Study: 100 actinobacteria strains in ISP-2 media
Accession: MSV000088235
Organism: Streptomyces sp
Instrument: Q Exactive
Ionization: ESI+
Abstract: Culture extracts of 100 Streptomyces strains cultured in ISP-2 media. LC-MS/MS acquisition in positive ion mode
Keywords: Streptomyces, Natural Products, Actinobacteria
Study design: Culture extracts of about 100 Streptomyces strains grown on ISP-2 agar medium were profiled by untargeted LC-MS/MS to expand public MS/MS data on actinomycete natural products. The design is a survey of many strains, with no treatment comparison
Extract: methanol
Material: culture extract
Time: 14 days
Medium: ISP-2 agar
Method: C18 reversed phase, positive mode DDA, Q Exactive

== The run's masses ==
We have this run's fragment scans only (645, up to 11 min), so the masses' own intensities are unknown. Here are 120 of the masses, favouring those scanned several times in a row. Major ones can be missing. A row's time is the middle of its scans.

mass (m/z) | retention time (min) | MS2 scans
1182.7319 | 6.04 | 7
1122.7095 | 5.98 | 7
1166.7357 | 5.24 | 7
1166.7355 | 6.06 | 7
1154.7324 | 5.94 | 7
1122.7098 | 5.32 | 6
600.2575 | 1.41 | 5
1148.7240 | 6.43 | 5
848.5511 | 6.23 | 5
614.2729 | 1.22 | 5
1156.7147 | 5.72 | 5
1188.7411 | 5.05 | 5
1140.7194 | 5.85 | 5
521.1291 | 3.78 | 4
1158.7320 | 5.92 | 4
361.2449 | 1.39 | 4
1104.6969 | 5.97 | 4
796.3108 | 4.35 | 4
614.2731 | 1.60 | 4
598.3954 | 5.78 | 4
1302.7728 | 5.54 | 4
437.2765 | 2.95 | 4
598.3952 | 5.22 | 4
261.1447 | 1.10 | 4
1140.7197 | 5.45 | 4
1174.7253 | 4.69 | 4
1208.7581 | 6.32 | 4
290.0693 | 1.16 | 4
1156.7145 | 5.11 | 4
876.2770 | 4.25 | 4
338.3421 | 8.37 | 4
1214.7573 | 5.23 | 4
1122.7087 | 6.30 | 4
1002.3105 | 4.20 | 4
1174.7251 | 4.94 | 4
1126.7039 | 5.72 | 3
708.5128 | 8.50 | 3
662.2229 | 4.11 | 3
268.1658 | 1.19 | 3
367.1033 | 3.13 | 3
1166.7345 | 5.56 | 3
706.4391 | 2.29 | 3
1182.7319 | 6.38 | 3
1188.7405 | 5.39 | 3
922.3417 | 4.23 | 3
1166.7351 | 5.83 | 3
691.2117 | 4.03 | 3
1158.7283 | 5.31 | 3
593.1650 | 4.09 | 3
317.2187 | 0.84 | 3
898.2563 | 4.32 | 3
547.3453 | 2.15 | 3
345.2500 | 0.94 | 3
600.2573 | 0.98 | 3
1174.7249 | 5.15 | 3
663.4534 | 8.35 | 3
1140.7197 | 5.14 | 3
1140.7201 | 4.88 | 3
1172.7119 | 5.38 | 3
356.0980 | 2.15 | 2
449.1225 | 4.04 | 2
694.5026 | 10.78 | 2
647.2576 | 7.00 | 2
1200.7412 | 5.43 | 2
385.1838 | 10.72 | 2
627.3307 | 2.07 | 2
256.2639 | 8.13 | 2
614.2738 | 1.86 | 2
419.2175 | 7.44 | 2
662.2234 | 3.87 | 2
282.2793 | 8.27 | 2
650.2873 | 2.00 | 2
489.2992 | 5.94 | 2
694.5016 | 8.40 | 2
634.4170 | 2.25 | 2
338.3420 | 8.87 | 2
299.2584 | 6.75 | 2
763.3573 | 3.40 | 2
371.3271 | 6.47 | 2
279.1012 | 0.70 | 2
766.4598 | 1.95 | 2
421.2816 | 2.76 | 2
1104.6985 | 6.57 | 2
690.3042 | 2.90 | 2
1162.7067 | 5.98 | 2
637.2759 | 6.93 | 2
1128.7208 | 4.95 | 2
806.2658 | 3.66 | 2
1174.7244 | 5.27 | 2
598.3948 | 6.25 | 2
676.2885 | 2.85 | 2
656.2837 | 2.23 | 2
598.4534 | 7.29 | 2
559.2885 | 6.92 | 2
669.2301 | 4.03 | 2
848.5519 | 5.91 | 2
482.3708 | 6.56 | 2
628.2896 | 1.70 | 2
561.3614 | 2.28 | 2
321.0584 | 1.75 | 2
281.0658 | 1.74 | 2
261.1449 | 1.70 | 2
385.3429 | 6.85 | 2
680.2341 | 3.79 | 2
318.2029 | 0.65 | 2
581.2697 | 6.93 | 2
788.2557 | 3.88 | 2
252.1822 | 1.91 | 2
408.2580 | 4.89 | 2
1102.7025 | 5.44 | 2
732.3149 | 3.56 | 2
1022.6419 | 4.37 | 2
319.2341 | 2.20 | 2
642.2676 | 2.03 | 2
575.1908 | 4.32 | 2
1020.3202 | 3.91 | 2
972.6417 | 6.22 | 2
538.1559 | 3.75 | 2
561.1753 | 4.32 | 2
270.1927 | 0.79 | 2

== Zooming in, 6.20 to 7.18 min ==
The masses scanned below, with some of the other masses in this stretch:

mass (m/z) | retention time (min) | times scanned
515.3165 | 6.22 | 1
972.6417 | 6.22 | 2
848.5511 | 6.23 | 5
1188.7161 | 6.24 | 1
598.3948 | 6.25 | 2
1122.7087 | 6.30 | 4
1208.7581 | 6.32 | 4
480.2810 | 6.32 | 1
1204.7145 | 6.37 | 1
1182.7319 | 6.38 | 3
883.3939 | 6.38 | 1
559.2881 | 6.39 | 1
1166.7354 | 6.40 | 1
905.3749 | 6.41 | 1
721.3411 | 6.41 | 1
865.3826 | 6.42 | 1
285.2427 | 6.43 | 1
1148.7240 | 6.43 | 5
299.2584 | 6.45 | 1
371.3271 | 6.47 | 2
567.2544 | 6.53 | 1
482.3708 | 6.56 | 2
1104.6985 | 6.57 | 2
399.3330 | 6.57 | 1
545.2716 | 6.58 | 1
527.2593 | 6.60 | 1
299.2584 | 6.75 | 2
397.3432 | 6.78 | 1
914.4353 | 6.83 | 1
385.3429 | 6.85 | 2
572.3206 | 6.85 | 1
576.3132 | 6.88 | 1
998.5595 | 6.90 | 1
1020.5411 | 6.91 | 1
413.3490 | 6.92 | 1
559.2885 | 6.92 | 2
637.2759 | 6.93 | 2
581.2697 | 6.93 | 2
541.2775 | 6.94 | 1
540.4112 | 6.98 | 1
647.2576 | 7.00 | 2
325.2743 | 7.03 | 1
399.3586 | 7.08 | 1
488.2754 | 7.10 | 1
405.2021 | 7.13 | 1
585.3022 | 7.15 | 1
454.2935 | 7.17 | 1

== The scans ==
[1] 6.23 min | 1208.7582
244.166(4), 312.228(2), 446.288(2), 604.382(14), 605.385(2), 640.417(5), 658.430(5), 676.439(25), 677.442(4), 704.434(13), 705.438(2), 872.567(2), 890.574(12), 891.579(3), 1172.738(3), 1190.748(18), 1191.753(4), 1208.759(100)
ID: Precursor loses H2O to 1190.748, 2 H2O to 1172.738.

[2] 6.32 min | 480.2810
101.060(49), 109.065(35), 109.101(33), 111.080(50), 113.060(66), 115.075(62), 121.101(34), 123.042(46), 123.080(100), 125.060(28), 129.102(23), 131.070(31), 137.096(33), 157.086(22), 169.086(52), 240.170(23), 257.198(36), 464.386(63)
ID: Small ions: 121.101 C9H13+, 115.075 C6H11O2+, 113.060 C6H9O2+, 109.065 C7H9O+, 101.060 C5H9O2+.

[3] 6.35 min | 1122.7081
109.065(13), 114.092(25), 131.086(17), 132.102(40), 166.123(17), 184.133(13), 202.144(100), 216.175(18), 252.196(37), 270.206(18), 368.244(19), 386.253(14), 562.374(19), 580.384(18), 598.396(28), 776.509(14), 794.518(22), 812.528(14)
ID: Peaks explained: 794.518 C47H72NO9+, 368.244 C20H34NO5+, 252.196 C15H26NO2+, 202.144 C10H20NO3+, 132.102 C6H14NO2+, 114.092 C6H12NO+. Tentatively Linearmycin A, CC(=CC=CC=CC=CCCC=CC(C)C(O)C(C)C(O)C=CC=CC=CC=CC=CCC(O)C(C)C(=O)CC(O)CC(O)CC(O)C=CCC(O)CC(O)CC(O)CC(O)C=CCC(O)C=CCC(O)CC(O)CCCN)C(=O)O or a related isomer (C64H101NO16, [M+H-H2O]+).
Candidates for C64H101NO16 [M+H-H2O]+, with the chance of each:
  Linearmycin A, CC(=CC=CC=CC=CCCC=CC(C)C(O)C(C)C(O)C=CC=CC=CC=CC=CCC(O)C(C)C(=O)CC(O)CC(O)CC(O)C=CCC(O)CC(O)CC(O)CC(O)C=CCC(O)C=CCC(O)CC(O)CCCN)C(=O)O, p=18%
  other, p=82%

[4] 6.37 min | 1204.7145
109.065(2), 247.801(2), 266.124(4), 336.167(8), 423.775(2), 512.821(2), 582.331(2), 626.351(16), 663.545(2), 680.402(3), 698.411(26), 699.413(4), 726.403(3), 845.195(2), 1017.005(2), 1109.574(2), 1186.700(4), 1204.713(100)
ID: Precursor loses H2O to 1186.700. Small ions: 109.065 C7H9O+.

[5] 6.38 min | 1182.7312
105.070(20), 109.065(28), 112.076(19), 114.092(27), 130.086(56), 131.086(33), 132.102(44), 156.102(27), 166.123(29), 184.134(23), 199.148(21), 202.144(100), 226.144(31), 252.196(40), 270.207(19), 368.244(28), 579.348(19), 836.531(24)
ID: Small ions: 166.123 C10H16NO+, 132.102 C6H14NO2+, 131.086 C10H11+, 130.086 C6H12NO2+, 109.065 C7H9O+.

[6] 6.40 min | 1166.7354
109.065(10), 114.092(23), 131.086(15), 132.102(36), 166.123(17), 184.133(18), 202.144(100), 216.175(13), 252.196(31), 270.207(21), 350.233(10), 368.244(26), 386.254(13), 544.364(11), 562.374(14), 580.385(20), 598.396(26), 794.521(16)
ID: Tentatively Linearmycin B, CC(=CC=CC=CC=CC=CCCC=CC(C)C(O)C(C)C(O)C=CC=CC=CC=CC=CCC(O)C(C)C(=O)CC(O)CC(O)CC(O)C=CCC(O)CC(O)CC(O)CC(O)C=CCC(O)C=CCC(O)CC(O)CCCN)C(=O)O or a related isomer (C66H103NO16, [M+H]+).
Candidates for C66H103NO16 [M+H]+, with the chance of each:
  Linearmycin B, CC(=CC=CC=CC=CC=CCCC=CC(C)C(O)C(C)C(O)C=CC=CC=CC=CC=CCC(O)C(C)C(=O)CC(O)CC(O)CC(O)C=CCC(O)CC(O)CC(O)CC(O)C=CCC(O)C=CCC(O)CC(O)CCCN)C(=O)O, p=37%
  other, p=63%

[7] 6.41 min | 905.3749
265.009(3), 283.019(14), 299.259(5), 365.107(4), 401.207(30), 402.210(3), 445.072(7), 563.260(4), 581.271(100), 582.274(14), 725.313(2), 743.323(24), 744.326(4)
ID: Precursor loses C6H10O5 to 743.323, C12H20O10 to 581.271.

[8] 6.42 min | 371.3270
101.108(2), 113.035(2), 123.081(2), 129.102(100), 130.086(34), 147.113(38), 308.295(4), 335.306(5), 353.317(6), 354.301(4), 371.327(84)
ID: The ion is C21H43N2O3+. Likely class: Carboxylic acids and derivatives.

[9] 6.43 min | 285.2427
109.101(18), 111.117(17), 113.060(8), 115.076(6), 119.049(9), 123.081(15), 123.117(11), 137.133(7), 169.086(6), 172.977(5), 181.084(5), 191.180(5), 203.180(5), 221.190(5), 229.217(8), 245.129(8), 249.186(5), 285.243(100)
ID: Tentative composition C17H33O3+.

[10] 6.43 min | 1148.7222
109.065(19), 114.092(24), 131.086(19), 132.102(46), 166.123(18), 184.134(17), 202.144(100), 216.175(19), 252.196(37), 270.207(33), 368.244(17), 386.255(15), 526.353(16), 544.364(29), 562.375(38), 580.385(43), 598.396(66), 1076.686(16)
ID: Appears at about the same time as scan 6, and the two masses fit one molecule, C66H103NO16, as [M+H]+ there and [M+H-H2O]+ here. Tentatively Linearmycin B, CC(=CC=CC=CC=CC=CCCC=CC(C)C(O)C(C)C(O)C=CC=CC=CC=CC=CCC(O)C(C)C(=O)CC(O)CC(O)CC(O)C=CCC(O)CC(O)CC(O)CC(O)C=CCC(O)C=CCC(O)CC(O)CCCN)C(=O)O or a related isomer (C66H103NO16, [M+H-H2O]+).
Candidates for C66H103NO16 [M+H-H2O]+, with the chance of each:
  Linearmycin B, CC(=CC=CC=CC=CC=CCCC=CC(C)C(O)C(C)C(O)C=CC=CC=CC=CC=CCC(O)C(C)C(=O)CC(O)CC(O)CC(O)C=CCC(O)CC(O)CC(O)CC(O)C=CCC(O)C=CCC(O)CC(O)CCCN)C(=O)O, p=28%
  other, p=72%

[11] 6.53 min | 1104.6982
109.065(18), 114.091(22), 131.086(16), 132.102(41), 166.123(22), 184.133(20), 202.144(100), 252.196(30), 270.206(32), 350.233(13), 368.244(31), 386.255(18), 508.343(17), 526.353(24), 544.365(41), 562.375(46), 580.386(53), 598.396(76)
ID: Small ions: 166.123 C10H16NO+, 132.102 C6H14NO2+, 131.086 C10H11+, 114.091 C6H12NO+, 109.065 C7H9O+.

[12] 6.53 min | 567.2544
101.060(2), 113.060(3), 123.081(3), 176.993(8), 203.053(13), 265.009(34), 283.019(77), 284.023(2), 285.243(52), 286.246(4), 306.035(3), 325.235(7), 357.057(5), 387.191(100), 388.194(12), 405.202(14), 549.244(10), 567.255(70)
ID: A weak lead: LPI 14:0, C23H45O12P, [M+Na]+.

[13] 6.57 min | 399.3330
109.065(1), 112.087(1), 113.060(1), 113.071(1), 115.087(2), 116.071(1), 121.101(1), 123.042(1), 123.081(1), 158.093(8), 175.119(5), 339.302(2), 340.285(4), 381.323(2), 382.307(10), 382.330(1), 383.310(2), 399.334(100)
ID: Assigned product ions: 382.307 C21H40N3O3+, 175.119 C6H15N4O2+, 158.093 C6H12N3O2+. Likely formula C21H42N4O3 ([M+H]+, ion C21H43N4O3+). Likely class: Carboxylic acids and derivatives.

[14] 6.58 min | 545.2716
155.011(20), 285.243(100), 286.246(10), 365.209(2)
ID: Elutes with scan 12, and the two masses fit one molecule, C23H45O12P, as [M+Na]+ there and [M+H]+ here. Likely the lipid LPI 14:0 (C23H45O12P, [M+H]+).

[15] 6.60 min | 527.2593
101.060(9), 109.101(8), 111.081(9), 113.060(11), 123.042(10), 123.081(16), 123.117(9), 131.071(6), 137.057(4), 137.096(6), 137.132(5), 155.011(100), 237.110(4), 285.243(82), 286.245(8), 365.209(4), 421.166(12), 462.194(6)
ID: Tentative composition C23H44O11P+. This ion alone may not settle the call.

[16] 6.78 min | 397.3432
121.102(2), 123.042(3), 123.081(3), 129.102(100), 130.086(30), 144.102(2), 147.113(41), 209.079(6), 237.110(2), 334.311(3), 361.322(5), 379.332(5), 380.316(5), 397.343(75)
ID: A weak lead: FA 17:1 amide of lysine, C23H44N2O3, [M+H]+.

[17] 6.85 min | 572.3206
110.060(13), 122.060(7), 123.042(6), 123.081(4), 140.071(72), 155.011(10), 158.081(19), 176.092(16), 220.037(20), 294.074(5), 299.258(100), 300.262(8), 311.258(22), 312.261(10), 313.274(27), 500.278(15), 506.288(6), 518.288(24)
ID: Precursor loses 3 H2O to 518.288. Small ions: 158.081 C7H12NO3+, 140.071 C7H10NO2+, 122.060 C7H8NO+, 110.060 C6H8NO+.

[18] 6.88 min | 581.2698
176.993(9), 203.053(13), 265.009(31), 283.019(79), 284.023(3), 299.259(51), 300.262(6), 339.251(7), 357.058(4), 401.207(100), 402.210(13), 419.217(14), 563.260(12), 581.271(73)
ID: Likely the lipid LPI 15:0 (C24H47O12P, [M+Na]+).

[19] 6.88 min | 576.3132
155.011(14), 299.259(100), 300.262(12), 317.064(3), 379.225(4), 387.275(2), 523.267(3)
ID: Appears at about the same time as scan 18, and together they fit one molecule, C24H47O12P, as [M+Na]+ there and [M+NH4]+ here. So this ion is probably C24H51NO12P+.

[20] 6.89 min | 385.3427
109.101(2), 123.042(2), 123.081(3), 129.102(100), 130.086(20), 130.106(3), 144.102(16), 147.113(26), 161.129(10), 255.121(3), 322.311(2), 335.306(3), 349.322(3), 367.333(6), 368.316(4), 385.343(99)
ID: [M+H]+ of C22H44N2O3; probably Lys-C16:0, CCCCCCCCCCCCCCCC(=O)NC(CCCCN)C(=O)O or a near isomer. Likely class: Carboxylic acids and derivatives.
Candidates for C22H44N2O3 [M+H]+, with the chance of each:
  Lys-C16:0, CCCCCCCCCCCCCCCC(=O)NC(CCCCN)C(=O)O, p=19%
  other, p=81%

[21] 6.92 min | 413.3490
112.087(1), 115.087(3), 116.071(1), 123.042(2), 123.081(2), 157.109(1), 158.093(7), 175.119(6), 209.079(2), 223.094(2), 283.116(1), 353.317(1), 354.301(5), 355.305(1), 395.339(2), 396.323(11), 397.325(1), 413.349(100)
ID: Likely formula C22H44N4O3 ([M+H]+, ion C22H45N4O3+). Likely class: Carboxylic acids and derivatives.
Candidates for C22H44N4O3 [M+H]+, with the chance of each:
  C16:0 N-Acyl Arginine, CCCCCCCCCCCCCCCC(=O)NC(CCCN=C(N)N)C(=O)O, p=16%
  other, p=84%

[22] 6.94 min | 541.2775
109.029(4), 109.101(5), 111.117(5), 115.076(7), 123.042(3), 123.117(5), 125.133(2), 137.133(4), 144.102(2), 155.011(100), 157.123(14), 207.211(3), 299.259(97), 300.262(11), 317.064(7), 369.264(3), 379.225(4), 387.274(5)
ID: The ion is C24H46O11P+. This ion alone may not settle the call.

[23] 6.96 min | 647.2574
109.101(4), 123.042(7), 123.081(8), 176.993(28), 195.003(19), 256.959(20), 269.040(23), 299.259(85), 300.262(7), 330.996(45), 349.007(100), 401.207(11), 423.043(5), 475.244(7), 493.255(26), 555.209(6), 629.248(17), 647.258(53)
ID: Likely formula C24H50O14P2 ([M+Na]+, ion C24H50NaO14P2+).
Candidates for C24H50O14P2 [M+Na]+, with the chance of each:
  CCC(C)CCCCCCCCCCC(=O)OCC(O)COP(=O)(O)OCC(O)COP(=O)(O)OCC(O)CO (in silico), p=7%
  CCCCCCCCCCCCCCC(=O)OCC(O)COP(=O)(O)OCC(O)COP(=O)(O)OCC(O)CO (in silico), p=3%
  other, p=90%

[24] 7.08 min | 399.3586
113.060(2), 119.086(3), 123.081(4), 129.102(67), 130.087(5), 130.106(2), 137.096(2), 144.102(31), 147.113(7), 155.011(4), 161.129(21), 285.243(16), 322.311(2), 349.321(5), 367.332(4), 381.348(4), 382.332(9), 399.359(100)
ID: Peaks explained: 382.332 C23H44NO3+, 285.243 C17H33O3+, 161.129 C7H17N2O2+, 147.113 C6H15N2O2+, 144.102 C7H14NO2+, 129.102 C6H13N2O+. Likely formula C23H46N2O3 ([M+H]+, ion C23H47N2O3+). Likely class: Carboxylic acids and derivatives.
Candidates for C23H46N2O3 [M+H]+, with the chance of each:
  methyl (2S)-6-amino-2-(hexadecanoylamino)hexanoate, CCCCCCCCCCCCCCCC(=O)NC(CCCCN)C(=O)OC, p=21%
  other, p=79%

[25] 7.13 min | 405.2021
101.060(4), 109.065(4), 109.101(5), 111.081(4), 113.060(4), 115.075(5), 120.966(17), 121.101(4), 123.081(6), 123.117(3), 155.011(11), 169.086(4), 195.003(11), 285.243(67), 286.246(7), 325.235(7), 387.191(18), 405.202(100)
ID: Tentative composition C17H35NaO7P+.

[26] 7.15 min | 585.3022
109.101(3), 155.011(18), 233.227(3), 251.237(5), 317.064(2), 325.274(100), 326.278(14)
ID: Fragment formulas: 325.274 C20H37O3+, 251.237 C17H31O+, 155.011 C3H8O5P+. A weak lead: LPI 17:1, C26H49O12P, [M+H]+.

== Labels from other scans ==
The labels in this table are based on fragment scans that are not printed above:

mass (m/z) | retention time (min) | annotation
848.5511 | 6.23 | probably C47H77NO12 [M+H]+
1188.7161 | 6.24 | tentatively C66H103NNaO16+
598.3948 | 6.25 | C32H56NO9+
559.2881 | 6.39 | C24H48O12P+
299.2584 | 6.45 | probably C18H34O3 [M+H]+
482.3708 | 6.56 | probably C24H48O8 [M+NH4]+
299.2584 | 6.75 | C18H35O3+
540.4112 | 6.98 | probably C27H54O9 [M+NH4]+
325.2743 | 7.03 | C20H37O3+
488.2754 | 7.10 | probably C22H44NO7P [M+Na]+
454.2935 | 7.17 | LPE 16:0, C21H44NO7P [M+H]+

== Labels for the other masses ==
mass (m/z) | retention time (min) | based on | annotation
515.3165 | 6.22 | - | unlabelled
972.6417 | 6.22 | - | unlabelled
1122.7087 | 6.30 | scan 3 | tentatively Linearmycin A or an isomer, C64H101NO16 [M+H-H2O]+
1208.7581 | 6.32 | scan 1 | unlabelled
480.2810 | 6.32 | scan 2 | unlabelled
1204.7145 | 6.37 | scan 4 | unlabelled
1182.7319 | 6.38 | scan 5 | unlabelled
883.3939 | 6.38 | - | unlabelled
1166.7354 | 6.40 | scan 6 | tentatively Linearmycin B or an isomer, C66H103NO16 [M+H]+
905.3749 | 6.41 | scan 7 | unlabelled
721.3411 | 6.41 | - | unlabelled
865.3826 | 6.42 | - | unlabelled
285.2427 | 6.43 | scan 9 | tentatively C17H33O3+
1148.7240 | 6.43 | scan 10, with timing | probably [M+H-H2O]+ of the molecule that gives 1166.7354 (tentatively Linearmycin B or an isomer)
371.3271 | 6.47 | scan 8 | C21H43N2O3+
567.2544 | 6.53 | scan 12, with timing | probably [M+Na]+ of the molecule that gives 545.2716 (likely LPI 14:0)
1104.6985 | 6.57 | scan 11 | unlabelled
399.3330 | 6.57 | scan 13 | probably C21H42N4O3 [M+H]+
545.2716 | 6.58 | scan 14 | likely LPI 14:0, C23H45O12P [M+H]+
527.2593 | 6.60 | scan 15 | tentatively C23H44O11P+
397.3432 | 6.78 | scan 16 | tentatively FA 17:1 amide of lysine, C23H44N2O3 [M+H]+
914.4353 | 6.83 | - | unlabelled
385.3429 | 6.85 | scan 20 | likely Lys-C16:0 or an isomer, C22H44N2O3 [M+H]+
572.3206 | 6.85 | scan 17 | unlabelled
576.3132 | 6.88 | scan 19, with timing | probably [M+NH4]+ of the molecule that gives 581.2697 (likely LPI 15:0)
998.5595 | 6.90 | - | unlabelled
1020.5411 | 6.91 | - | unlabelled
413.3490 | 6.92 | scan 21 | probably C22H44N4O3 [M+H]+
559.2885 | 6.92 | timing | probably [M+H]+ of the molecule that gives 581.2697 (likely LPI 15:0)
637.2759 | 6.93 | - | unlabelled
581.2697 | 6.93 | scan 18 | likely LPI 15:0, C24H47O12P [M+Na]+
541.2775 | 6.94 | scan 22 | probably C24H46O11P+
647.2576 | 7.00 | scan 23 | probably C24H50O14P2 [M+Na]+
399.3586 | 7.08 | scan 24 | probably C23H46N2O3 [M+H]+
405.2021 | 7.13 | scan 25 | tentatively C17H35NaO7P+
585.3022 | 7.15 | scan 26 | tentatively LPI 17:1, C26H49O12P [M+H]+, often an added standard

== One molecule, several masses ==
- At 6.40 min, 2 masses probably come from one molecule, tentatively Linearmycin B or an isomer (C66H103NO16): 1166.7354 [M+H]+ and 1148.7240 [M+H-H2O]+.
- At 6.58 min, 2 masses probably come from one molecule, likely LPI 14:0 (C23H45O12P): 545.2716 [M+H]+ and 567.2544 [M+Na]+.
- At 6.93 min, 3 masses probably come from one molecule, likely LPI 15:0 (C24H47O12P): 581.2697 [M+Na]+, 559.2885 [M+H]+ and 576.3132 [M+NH4]+.